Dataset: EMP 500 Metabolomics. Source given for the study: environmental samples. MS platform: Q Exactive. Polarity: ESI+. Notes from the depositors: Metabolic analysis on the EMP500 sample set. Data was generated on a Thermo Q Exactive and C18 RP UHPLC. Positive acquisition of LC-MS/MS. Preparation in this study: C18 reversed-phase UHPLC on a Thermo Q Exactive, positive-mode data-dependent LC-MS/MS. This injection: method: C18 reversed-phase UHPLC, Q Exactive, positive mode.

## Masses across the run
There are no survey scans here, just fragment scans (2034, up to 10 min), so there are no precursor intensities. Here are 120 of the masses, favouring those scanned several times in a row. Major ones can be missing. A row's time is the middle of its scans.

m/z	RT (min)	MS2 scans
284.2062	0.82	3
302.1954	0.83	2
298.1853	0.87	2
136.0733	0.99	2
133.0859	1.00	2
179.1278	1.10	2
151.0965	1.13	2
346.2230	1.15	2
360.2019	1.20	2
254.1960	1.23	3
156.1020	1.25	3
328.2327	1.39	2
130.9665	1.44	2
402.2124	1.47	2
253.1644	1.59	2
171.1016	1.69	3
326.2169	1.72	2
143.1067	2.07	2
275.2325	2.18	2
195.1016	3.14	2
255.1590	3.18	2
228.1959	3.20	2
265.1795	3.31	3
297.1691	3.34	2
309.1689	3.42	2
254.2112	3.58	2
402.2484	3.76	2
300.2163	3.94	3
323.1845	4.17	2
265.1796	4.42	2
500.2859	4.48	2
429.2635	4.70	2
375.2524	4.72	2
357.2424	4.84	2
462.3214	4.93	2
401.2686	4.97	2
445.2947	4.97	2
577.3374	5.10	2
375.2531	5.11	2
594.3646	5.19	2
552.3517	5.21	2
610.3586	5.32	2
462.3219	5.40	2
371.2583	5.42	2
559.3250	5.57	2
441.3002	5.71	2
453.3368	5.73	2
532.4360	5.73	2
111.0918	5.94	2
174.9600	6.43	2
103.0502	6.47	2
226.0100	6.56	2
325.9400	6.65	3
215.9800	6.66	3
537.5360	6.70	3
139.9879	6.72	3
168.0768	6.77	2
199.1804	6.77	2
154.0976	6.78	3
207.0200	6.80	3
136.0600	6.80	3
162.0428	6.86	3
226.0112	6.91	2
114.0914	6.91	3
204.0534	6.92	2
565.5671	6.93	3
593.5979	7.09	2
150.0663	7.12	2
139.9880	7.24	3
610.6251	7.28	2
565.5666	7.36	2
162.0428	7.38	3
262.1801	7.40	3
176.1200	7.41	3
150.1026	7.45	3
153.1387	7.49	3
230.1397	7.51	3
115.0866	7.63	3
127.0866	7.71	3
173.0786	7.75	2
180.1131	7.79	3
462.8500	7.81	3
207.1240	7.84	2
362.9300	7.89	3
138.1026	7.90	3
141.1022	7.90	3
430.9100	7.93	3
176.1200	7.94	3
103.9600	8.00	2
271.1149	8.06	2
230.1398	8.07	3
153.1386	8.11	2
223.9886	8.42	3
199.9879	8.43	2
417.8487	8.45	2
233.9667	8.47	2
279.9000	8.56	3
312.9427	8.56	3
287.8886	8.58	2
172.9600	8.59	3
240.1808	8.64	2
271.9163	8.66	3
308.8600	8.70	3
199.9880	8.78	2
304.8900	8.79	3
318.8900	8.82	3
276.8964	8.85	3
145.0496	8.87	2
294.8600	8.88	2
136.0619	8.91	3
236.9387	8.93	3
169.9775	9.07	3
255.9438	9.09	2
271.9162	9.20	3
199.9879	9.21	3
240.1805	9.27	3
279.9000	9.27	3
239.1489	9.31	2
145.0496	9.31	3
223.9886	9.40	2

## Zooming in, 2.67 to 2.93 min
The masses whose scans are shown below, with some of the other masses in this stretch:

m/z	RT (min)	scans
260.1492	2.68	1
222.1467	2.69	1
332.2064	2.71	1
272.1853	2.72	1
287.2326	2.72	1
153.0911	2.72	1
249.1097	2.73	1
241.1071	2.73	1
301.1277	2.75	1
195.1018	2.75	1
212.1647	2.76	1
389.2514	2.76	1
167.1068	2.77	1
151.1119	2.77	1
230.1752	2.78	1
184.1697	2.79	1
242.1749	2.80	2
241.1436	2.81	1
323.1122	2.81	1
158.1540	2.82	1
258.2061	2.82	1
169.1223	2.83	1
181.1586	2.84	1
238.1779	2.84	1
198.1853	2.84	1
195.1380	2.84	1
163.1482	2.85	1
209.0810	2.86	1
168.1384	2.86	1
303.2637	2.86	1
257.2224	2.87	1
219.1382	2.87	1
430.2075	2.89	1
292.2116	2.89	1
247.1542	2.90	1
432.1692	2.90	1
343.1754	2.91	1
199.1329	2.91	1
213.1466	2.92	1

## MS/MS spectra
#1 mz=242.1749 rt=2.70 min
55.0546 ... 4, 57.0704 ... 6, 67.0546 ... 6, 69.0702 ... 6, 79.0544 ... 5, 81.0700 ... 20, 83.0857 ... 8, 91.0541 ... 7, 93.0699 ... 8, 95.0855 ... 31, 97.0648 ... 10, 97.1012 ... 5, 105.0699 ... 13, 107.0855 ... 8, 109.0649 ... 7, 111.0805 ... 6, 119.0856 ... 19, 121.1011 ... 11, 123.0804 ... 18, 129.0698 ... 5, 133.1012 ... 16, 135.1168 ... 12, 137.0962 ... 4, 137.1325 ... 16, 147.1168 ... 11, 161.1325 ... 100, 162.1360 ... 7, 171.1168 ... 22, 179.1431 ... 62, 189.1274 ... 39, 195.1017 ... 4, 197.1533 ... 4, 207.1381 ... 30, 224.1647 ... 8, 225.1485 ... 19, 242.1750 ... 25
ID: The ion is C13H24NO3+.
Assigned peaks:
57.0704 C4H9+
67.0546 C5H7+
69.0702 C5H9+
79.0544 C6H7+
81.0700 C6H9+
83.0857 C6H11+
91.0541 C7H7+
93.0699 C7H9+
95.0855 C7H11+
97.0648 C6H9O+
97.1012 C7H13+
105.0699 C8H9+
107.0855 C8H11+
109.0649 C7H9O+
111.0805 C7H11O+
119.0856 C9H11+
121.1011 C9H13+
123.0804 C8H11O+
129.0698 C10H9+
133.1012 C10H13+
135.1168 C10H15+
137.0962 C9H13O+
137.1325 C10H17+
147.1168 C11H15+
161.1325 C12H17+
171.1168 C13H15+
179.1431 C12H19O+ (CH5NO2 lost)
189.1274 C13H17O+ (2 H2O + NH3 lost)
207.1381 C13H19O2+ (H2O + NH3 lost)
224.1647 C13H22NO2+ (H2O lost)
225.1485 C13H21O3+ (NH3 lost)
242.1750 C13H24NO3+ (precursor)

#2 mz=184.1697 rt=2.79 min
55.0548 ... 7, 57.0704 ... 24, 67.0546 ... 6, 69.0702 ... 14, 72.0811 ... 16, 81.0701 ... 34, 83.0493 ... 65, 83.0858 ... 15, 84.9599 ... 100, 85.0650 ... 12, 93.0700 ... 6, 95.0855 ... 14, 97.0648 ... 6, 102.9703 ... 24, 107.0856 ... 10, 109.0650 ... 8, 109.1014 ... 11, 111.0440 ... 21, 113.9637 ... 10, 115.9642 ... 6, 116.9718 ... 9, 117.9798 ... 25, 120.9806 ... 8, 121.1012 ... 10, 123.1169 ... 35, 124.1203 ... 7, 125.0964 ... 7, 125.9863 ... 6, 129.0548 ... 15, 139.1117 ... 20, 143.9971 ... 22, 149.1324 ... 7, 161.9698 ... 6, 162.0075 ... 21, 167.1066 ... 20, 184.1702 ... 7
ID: Best ion formula, uncertain: C11H22NO+. This scan alone may not settle the call.
Assigned peaks:
55.0548 C4H7+
57.0704 C4H9+
67.0546 C5H7+
69.0702 C5H9+
72.0811 C4H10N+
81.0701 C6H9+
83.0493 C5H7O+
83.0858 C6H11+
85.0650 C5H9O+ (C6H13N lost)
93.0700 C7H9+
95.0855 C7H11+ (C4H11NO lost)
97.0648 C6H9O+ (C5H13N lost)
107.0856 C8H11+
109.1014 C8H13+ (C3H9NO lost)
121.1012 C9H13+
123.1169 C9H15+ (C2H7NO lost)
125.0964 C8H13O+ (C3H9N lost)
139.1117 C9H15O+ (C2H7N lost)
149.1324 C11H17+ (H2O + NH3 lost)
184.1702 C11H22NO+ (precursor)

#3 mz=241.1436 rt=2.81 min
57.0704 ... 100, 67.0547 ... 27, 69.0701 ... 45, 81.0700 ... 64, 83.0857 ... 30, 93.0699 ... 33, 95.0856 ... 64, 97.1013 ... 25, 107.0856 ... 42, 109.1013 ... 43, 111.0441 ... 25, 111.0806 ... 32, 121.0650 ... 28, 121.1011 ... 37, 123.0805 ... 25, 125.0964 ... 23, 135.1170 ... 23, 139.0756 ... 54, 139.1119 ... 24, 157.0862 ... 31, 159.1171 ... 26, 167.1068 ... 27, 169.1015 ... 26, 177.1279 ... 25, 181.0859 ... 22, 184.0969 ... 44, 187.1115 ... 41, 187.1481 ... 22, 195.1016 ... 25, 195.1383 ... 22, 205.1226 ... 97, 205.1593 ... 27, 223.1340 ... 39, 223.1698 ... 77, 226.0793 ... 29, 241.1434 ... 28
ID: Ion C13H21O4+, likely [M+H]+ of C13H20O4; structure open.
Assigned peaks:
57.0704 C4H9+
67.0547 C5H7+
69.0701 C5H9+
81.0700 C6H9+
83.0857 C6H11+
93.0699 C7H9+
95.0856 C7H11+
97.1013 C7H13+
107.0856 C8H11+
109.1013 C8H13+
111.0441 C6H7O2+
111.0806 C7H11O+
121.0650 C8H9O+
121.1011 C9H13+
123.0805 C8H11O+
125.0964 C8H13O+
135.1170 C10H15+
139.0756 C8H11O2+
139.1119 C9H15O+
157.0862 C8H13O3+ (C5H8O lost)
159.1171 C12H15+
167.1068 C10H15O2+ (C3H6O2 lost)
169.1015 C13H13+
177.1279 C12H17O+ (CH2O2 + H2O lost)
181.0859 C10H13O3+ (C3H8O lost)
187.1115 C13H15O+ (3 H2O lost)
195.1016 C11H15O3+ (C2H6O lost)
195.1383 C12H19O2+ (CH2O2 lost)
205.1226 C13H17O2+ (2 H2O lost)
223.1340 C13H19O3+ (H2O lost)
241.1434 C13H21O4+ (precursor)

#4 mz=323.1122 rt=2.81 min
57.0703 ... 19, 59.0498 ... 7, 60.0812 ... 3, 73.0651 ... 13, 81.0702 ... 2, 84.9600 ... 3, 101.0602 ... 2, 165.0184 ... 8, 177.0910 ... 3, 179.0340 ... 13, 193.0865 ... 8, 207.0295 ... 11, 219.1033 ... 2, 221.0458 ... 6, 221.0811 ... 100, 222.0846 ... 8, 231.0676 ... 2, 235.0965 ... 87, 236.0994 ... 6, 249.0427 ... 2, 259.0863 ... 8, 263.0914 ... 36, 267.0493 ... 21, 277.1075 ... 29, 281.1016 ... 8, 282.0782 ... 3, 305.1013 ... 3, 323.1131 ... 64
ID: Best ion formula, uncertain: C16H19O7+.
Assigned peaks:
57.0703 C4H9+
59.0498 C3H7O+
73.0651 C4H9O+
165.0184 C8H5O4+
179.0340 C9H7O4+
193.0865 C11H13O3+
207.0295 C10H7O5+
221.0458 C11H9O5+
221.0811 C12H13O4+
235.0965 C13H15O4+ (C3H4O3 lost)
263.0914 C14H15O5+ (C2H4O2 lost)
267.0493 C12H11O7+ (C4H8 lost)
277.1075 C15H17O5+ (CH2O2 lost)
281.1016 C14H17O6+ (C2H2O lost)
323.1131 C16H19O7+ (precursor)

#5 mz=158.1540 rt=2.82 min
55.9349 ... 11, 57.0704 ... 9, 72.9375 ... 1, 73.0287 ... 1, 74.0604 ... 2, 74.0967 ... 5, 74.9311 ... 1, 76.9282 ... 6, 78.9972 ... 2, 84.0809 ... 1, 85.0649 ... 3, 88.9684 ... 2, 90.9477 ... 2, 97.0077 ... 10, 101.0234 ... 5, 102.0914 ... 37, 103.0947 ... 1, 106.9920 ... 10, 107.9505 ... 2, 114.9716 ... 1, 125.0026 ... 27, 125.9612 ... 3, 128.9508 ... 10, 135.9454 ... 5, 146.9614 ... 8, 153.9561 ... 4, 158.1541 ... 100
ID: Ion C9H20NO+, likely [M+H]+ of C9H19NO; structure open.

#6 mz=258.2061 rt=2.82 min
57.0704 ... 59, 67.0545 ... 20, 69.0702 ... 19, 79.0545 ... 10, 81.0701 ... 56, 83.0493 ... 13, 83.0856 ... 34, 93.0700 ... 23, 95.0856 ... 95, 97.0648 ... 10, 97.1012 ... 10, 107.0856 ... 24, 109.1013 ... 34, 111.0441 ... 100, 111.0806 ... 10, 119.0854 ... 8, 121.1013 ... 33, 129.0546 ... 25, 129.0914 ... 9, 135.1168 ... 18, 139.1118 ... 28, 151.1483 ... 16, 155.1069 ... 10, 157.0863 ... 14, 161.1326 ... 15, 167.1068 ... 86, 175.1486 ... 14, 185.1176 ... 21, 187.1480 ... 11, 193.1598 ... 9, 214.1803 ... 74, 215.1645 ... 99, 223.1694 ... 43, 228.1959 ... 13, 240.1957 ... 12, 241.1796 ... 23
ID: The ion is C14H28NO3+.
Assigned peaks:
57.0704 C4H9+
67.0545 C5H7+
69.0702 C5H9+
79.0545 C6H7+
81.0701 C6H9+
83.0493 C5H7O+
83.0856 C6H11+
93.0700 C7H9+
95.0856 C7H11+
97.0648 C6H9O+
97.1012 C7H13+
107.0856 C8H11+
109.1013 C8H13+
111.0441 C6H7O2+
111.0806 C7H11O+
119.0854 C9H11+
121.1013 C9H13+
129.0546 C6H9O3+
129.0914 C7H13O2+
135.1168 C10H15+
139.1118 C9H15O+
151.1483 C11H19+
155.1069 C9H15O2+
157.0863 C8H13O3+
161.1326 C12H17+
175.1486 C13H19+
185.1176 C10H17O3+ (C4H11N lost)
187.1480 C14H19+
193.1598 C13H21O+
214.1803 C12H24NO2+ (C2H4O lost)
215.1645 C12H23O3+ (C2H5N lost)
223.1694 C14H23O2+ (H2O + NH3 lost)
228.1959 C13H26NO2+ (CH2O lost)
240.1957 C14H26NO2+ (H2O lost)
241.1796 C14H25O3+ (NH3 lost)

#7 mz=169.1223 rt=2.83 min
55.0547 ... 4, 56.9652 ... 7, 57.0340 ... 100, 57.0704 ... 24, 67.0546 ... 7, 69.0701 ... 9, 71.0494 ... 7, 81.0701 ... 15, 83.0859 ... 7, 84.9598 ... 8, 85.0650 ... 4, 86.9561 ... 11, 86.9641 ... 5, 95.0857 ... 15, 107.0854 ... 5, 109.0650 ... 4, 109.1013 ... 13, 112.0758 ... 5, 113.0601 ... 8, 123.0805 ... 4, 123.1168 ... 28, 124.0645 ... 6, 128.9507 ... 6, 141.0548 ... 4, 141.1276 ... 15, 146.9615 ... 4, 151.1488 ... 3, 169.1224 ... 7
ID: The ion is C10H17O2+.
Assigned peaks:
57.0340 C3H5O+
57.0704 C4H9+
67.0546 C5H7+
69.0701 C5H9+
71.0494 C4H7O+ (C6H10O lost)
81.0701 C6H9+ (C4H8O2 lost)
83.0859 C6H11+ (C4H6O2 lost)
95.0857 C7H11+ (C3H6O2 lost)
107.0854 C8H11+ (C2H6O2 lost)
109.0650 C7H9O+ (C3H8O lost)
109.1013 C8H13+ (C2H4O2 lost)
113.0601 C6H9O2+ (C4H8 lost)
123.1168 C9H15+ (CH2O2 lost)
141.1276 C9H17O+ (CO lost)
169.1224 C10H17O2+ (precursor)

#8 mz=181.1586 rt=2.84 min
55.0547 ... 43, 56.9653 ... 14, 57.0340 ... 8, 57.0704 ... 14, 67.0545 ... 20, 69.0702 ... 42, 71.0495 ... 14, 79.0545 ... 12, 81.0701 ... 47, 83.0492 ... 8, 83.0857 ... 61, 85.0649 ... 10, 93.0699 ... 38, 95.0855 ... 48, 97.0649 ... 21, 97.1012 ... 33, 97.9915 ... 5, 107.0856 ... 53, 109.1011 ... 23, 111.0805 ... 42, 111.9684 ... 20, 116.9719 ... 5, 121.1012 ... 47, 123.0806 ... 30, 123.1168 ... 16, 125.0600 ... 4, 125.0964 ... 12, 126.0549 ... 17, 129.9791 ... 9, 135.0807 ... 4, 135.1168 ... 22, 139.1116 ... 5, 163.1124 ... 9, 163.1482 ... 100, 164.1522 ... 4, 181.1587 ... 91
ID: The ion is C12H21O+.
Assigned peaks:
55.0547 C4H7+
57.0340 C3H5O+
57.0704 C4H9+
67.0545 C5H7+
69.0702 C5H9+
71.0495 C4H7O+
79.0545 C6H7+
81.0701 C6H9+
83.0492 C5H7O+ (C7H14 lost)
83.0857 C6H11+ (C6H10O lost)
85.0649 C5H9O+ (C7H12 lost)
93.0699 C7H9+ (C5H12O lost)
95.0855 C7H11+ (C5H10O lost)
97.0649 C6H9O+ (C6H12 lost)
97.1012 C7H13+ (C5H8O lost)
107.0856 C8H11+ (C4H10O lost)
109.1011 C8H13+ (C4H8O lost)
111.0805 C7H11O+ (C5H10 lost)
121.1012 C9H13+ (C3H8O lost)
123.0806 C8H11O+ (C4H10 lost)
123.1168 C9H15+ (C3H6O lost)
125.0964 C8H13O+ (C4H8 lost)
135.1168 C10H15+ (C2H6O lost)
139.1116 C9H15O+ (C3H6 lost)
163.1482 C12H19+ (H2O lost)
181.1587 C12H21O+ (precursor)

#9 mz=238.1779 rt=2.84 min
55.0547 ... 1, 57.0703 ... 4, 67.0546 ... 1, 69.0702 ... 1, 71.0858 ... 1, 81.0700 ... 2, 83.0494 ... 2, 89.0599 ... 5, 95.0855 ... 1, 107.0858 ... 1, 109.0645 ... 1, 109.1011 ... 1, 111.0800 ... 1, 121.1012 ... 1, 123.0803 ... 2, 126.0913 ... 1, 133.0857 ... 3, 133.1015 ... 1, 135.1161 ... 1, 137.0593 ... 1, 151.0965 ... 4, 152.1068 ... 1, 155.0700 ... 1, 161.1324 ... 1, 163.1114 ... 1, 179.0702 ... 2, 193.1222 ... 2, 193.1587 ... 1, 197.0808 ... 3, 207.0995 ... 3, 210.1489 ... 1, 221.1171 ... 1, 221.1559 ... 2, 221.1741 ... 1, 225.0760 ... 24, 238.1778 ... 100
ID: The ion is C12H25NNaO2+. This ion alone may not settle the call.

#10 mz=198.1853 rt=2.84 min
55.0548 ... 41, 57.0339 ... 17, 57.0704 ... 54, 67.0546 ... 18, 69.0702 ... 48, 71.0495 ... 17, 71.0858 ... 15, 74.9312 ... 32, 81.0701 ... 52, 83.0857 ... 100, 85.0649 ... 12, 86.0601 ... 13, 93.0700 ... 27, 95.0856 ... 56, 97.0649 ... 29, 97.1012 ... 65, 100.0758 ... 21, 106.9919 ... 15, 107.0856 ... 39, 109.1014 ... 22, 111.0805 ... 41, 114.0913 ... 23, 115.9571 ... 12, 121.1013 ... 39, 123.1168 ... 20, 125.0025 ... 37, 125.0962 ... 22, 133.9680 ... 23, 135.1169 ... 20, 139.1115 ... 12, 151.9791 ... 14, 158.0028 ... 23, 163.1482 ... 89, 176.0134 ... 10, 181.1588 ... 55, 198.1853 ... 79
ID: The ion is C12H24NO+.
Assigned peaks:
55.0548 C4H7+
57.0339 C3H5O+
57.0704 C4H9+
67.0546 C5H7+
69.0702 C5H9+
71.0495 C4H7O+
71.0858 C5H11+
81.0701 C6H9+
83.0857 C6H11+
85.0649 C5H9O+
86.0601 C4H8NO+
93.0700 C7H9+
95.0856 C7H11+
97.0649 C6H9O+
97.1012 C7H13+
100.0758 C5H10NO+ (C7H14 lost)
107.0856 C8H11+
109.1014 C8H13+ (C4H11NO lost)
111.0805 C7H11O+ (C5H13N lost)
114.0913 C6H12NO+ (C6H12 lost)
121.1013 C9H13+
123.1168 C9H15+ (C3H9NO lost)
125.0962 C8H13O+ (C4H11N lost)
135.1169 C10H15+
139.1115 C9H15O+ (C3H9N lost)
163.1482 C12H19+ (H2O + NH3 lost)
181.1588 C12H21O+ (NH3 lost)
198.1853 C12H24NO+ (precursor)

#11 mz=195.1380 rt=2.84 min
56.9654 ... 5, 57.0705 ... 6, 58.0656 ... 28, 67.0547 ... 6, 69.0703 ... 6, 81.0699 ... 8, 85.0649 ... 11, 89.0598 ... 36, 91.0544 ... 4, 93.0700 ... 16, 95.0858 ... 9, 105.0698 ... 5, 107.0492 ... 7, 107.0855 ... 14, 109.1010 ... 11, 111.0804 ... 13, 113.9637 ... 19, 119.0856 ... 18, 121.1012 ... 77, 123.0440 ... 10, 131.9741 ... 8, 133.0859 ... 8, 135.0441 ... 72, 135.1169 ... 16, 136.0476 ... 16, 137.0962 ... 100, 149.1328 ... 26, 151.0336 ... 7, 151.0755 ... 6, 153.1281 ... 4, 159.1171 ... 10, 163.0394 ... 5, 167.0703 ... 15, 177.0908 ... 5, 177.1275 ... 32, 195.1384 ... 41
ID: The ion is C12H19O2+.
Assigned peaks:
57.0705 C4H9+
67.0547 C5H7+
69.0703 C5H9+
81.0699 C6H9+
85.0649 C5H9O+
93.0700 C7H9+
95.0858 C7H11+
105.0698 C8H9+ (C4H10O2 lost)
107.0492 C7H7O+ (C5H12O lost)
107.0855 C8H11+ (C4H8O2 lost)
109.1010 C8H13+ (C4H6O2 lost)
111.0804 C7H11O+ (C5H8O lost)
119.0856 C9H11+ (C3H8O2 lost)
121.1012 C9H13+ (C3H6O2 lost)
123.0440 C7H7O2+ (C5H12 lost)
135.1169 C10H15+ (C2H4O2 lost)
137.0962 C9H13O+ (C3H6O lost)
149.1328 C11H17+ (CH2O2 lost)
151.0755 C9H11O2+ (C3H8 lost)
159.1171 C12H15+ (2 H2O lost)
177.1275 C12H17O+ (H2O lost)
195.1384 C12H19O2+ (precursor)

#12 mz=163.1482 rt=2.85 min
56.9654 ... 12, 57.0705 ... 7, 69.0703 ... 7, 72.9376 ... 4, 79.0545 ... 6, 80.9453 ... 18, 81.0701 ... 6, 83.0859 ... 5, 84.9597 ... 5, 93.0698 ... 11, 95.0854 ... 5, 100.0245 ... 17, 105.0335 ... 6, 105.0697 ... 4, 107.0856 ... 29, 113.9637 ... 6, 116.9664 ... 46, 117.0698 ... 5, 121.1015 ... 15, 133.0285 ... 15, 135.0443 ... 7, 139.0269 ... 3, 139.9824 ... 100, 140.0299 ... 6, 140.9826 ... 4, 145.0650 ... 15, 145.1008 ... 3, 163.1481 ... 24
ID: The ion is C12H19+. This scan alone may not settle the call.

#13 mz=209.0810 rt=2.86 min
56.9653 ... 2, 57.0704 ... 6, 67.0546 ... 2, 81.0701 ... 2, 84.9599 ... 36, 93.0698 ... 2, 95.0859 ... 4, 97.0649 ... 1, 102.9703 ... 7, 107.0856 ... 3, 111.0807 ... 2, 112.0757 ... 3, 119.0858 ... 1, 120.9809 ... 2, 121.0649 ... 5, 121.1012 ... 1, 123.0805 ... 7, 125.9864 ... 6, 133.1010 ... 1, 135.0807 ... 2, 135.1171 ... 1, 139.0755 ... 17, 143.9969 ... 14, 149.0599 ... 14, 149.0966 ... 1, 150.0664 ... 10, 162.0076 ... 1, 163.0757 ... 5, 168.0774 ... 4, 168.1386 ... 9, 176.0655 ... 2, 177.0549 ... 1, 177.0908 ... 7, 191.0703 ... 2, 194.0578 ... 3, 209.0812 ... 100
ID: The ion is C11H13O4+.

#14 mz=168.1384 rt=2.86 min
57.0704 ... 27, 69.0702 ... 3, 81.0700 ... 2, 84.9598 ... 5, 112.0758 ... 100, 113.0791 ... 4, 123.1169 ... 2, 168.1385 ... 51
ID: Ion C10H18NO+, likely [M+H]+ of C10H17NO; structure open.
Assigned peaks:
57.0704 C4H9+
112.0758 C6H10NO+ (C4H8 lost)
168.1385 C10H18NO+ (precursor)

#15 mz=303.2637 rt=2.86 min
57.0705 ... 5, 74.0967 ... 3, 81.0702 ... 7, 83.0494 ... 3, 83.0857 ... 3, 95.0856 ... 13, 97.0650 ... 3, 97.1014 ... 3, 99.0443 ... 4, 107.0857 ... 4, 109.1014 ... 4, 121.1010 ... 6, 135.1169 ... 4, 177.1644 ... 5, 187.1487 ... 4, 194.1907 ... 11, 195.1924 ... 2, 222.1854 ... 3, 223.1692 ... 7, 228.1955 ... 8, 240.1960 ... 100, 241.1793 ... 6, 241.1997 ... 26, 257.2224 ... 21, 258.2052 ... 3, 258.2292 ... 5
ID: Precursor loses C2H6O to 257.2224. By mass alone: 95.0856 C7H11+, 81.0702 C6H9+, 57.0705 C4H9+. Ranked ion formulas (unconfirmed): C16H35N2O3+ 0.19. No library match.

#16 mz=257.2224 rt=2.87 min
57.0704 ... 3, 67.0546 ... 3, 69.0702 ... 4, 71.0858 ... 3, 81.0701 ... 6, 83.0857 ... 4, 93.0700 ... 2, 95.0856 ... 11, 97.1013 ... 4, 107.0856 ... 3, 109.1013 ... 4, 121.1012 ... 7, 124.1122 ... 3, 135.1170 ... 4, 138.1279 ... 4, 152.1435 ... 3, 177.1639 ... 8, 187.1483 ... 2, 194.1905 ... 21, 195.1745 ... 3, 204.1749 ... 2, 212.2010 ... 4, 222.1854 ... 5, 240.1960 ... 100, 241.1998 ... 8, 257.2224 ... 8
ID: The ion is C14H29N2O2+.
Assigned peaks:
81.0701 C6H9+
83.0857 C6H11+
95.0856 C7H11+
97.1013 C7H13+
121.1012 C9H13+
138.1279 C9H16N+
177.1639 C13H21+
194.1905 C13H24N+ (CH5NO2 lost)
212.2010 C13H26NO+ (CH3NO lost)
222.1854 C14H24NO+ (H2O + NH3 lost)
240.1960 C14H26NO2+ (NH3 lost)
257.2224 C14H29N2O2+ (precursor)

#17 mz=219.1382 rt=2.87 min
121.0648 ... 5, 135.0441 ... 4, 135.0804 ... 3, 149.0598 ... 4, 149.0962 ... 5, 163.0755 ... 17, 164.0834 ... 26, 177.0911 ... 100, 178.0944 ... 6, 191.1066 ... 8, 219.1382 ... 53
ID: The ion is C14H19O2+.
Assigned peaks:
121.0648 C8H9O+ (C6H10O lost)
149.0962 C10H13O+ (C4H6O lost)
163.0755 C10H11O2+ (C4H8 lost)
164.0834 C10H12O2+•
177.0911 C11H13O2+ (C3H6 lost)
191.1066 C12H15O2+ (C2H4 lost)
219.1382 C14H19O2+ (precursor)
Chance of each structure for C14H18O2 [M+H]+:
2,2,7,7-tetramethyl-3,6-dihydrofuro[3,2-g][1]benzofuran, CC1(C)Cc2ccc3c(c2O1)OC(C)(C)C3 6%
3,8-dimethyl-2,3,4,7,8,9-hexahydropyrano[2,3-g]chromene, CC1COc2cc3c(cc2C1)OCC(C)C3 5%
2,2-dimethyl-7-(2-methylprop-2-enoxy)-3H-1-benzofuran, C=C(C)COc1cccc2c1OC(C)(C)C2 4%
not listed 85%

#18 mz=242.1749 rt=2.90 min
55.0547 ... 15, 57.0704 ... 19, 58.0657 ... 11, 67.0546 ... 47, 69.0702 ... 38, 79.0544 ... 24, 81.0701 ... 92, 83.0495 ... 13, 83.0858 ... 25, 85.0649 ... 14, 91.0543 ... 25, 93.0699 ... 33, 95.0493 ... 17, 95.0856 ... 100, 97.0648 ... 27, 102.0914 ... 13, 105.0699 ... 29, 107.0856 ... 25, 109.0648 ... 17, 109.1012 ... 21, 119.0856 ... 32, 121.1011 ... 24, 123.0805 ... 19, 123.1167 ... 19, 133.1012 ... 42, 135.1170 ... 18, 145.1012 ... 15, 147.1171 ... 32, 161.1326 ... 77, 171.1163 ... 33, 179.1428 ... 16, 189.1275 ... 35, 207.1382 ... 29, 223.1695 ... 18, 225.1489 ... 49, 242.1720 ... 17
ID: The ion is C13H24NO3+.
Assigned peaks:
55.0547 C4H7+
57.0704 C4H9+
58.0657 C3H8N+
67.0546 C5H7+
69.0702 C5H9+
79.0544 C6H7+
81.0701 C6H9+
83.0495 C5H7O+
83.0858 C6H11+
85.0649 C5H9O+
91.0543 C7H7+
93.0699 C7H9+
95.0493 C6H7O+
95.0856 C7H11+
97.0648 C6H9O+
102.0914 C5H12NO+
105.0699 C8H9+
107.0856 C8H11+
109.0648 C7H9O+
109.1012 C8H13+
119.0856 C9H11+
121.1011 C9H13+
123.0805 C8H11O+
123.1167 C9H15+
133.1012 C10H13+
135.1170 C10H15+
145.1012 C11H13+
147.1171 C11H15+
161.1326 C12H17+
171.1163 C13H15+
179.1428 C12H19O+ (CH5NO2 lost)
189.1275 C13H17O+ (2 H2O + NH3 lost)
207.1382 C13H19O2+ (H2O + NH3 lost)
225.1489 C13H21O3+ (NH3 lost)

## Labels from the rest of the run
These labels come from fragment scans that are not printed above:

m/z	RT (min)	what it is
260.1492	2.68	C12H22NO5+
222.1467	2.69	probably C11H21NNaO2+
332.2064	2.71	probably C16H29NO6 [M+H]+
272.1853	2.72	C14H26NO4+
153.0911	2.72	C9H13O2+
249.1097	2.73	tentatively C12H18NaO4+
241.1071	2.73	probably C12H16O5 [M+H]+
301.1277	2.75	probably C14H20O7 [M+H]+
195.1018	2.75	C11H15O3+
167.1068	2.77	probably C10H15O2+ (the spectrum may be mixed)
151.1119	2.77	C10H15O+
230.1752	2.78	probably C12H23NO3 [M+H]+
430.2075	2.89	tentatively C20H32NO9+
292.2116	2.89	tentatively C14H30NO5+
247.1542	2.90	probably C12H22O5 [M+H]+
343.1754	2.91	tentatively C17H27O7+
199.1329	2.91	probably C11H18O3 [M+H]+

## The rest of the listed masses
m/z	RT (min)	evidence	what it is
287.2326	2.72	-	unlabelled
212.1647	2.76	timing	probably [M+H-H2O]+ of the molecule that gives 230.1752 (C12H23NO3)
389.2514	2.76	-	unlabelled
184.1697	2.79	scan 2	tentatively C11H22NO+
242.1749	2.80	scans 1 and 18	C13H24NO3+
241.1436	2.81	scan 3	probably C13H20O4 [M+H]+
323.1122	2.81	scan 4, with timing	tentatively C16H19O7+, though it may just be [M+Na]+ of the molecule that gives 301.1277 (C14H20O7)
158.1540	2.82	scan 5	probably C9H19NO [M+H]+
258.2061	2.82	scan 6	C14H28NO3+
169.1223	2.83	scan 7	C10H17O2+
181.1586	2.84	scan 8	C12H21O+
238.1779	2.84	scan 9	probably C12H25NNaO2+
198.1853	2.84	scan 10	C12H24NO+
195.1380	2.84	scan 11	C12H19O2+
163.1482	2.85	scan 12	probably C12H19+
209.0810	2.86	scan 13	probably C11H13O4+
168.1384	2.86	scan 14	probably C10H17NO [M+H]+
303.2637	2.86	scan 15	unlabelled
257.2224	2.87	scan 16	C14H29N2O2+
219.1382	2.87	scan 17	C14H19O2+
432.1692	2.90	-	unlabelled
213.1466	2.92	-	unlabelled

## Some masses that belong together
- At 2.78 min, 2 masses probably come from one molecule, C12H23NO3: 230.1752 [M+H]+ and 212.1647 [M+H-H2O]+.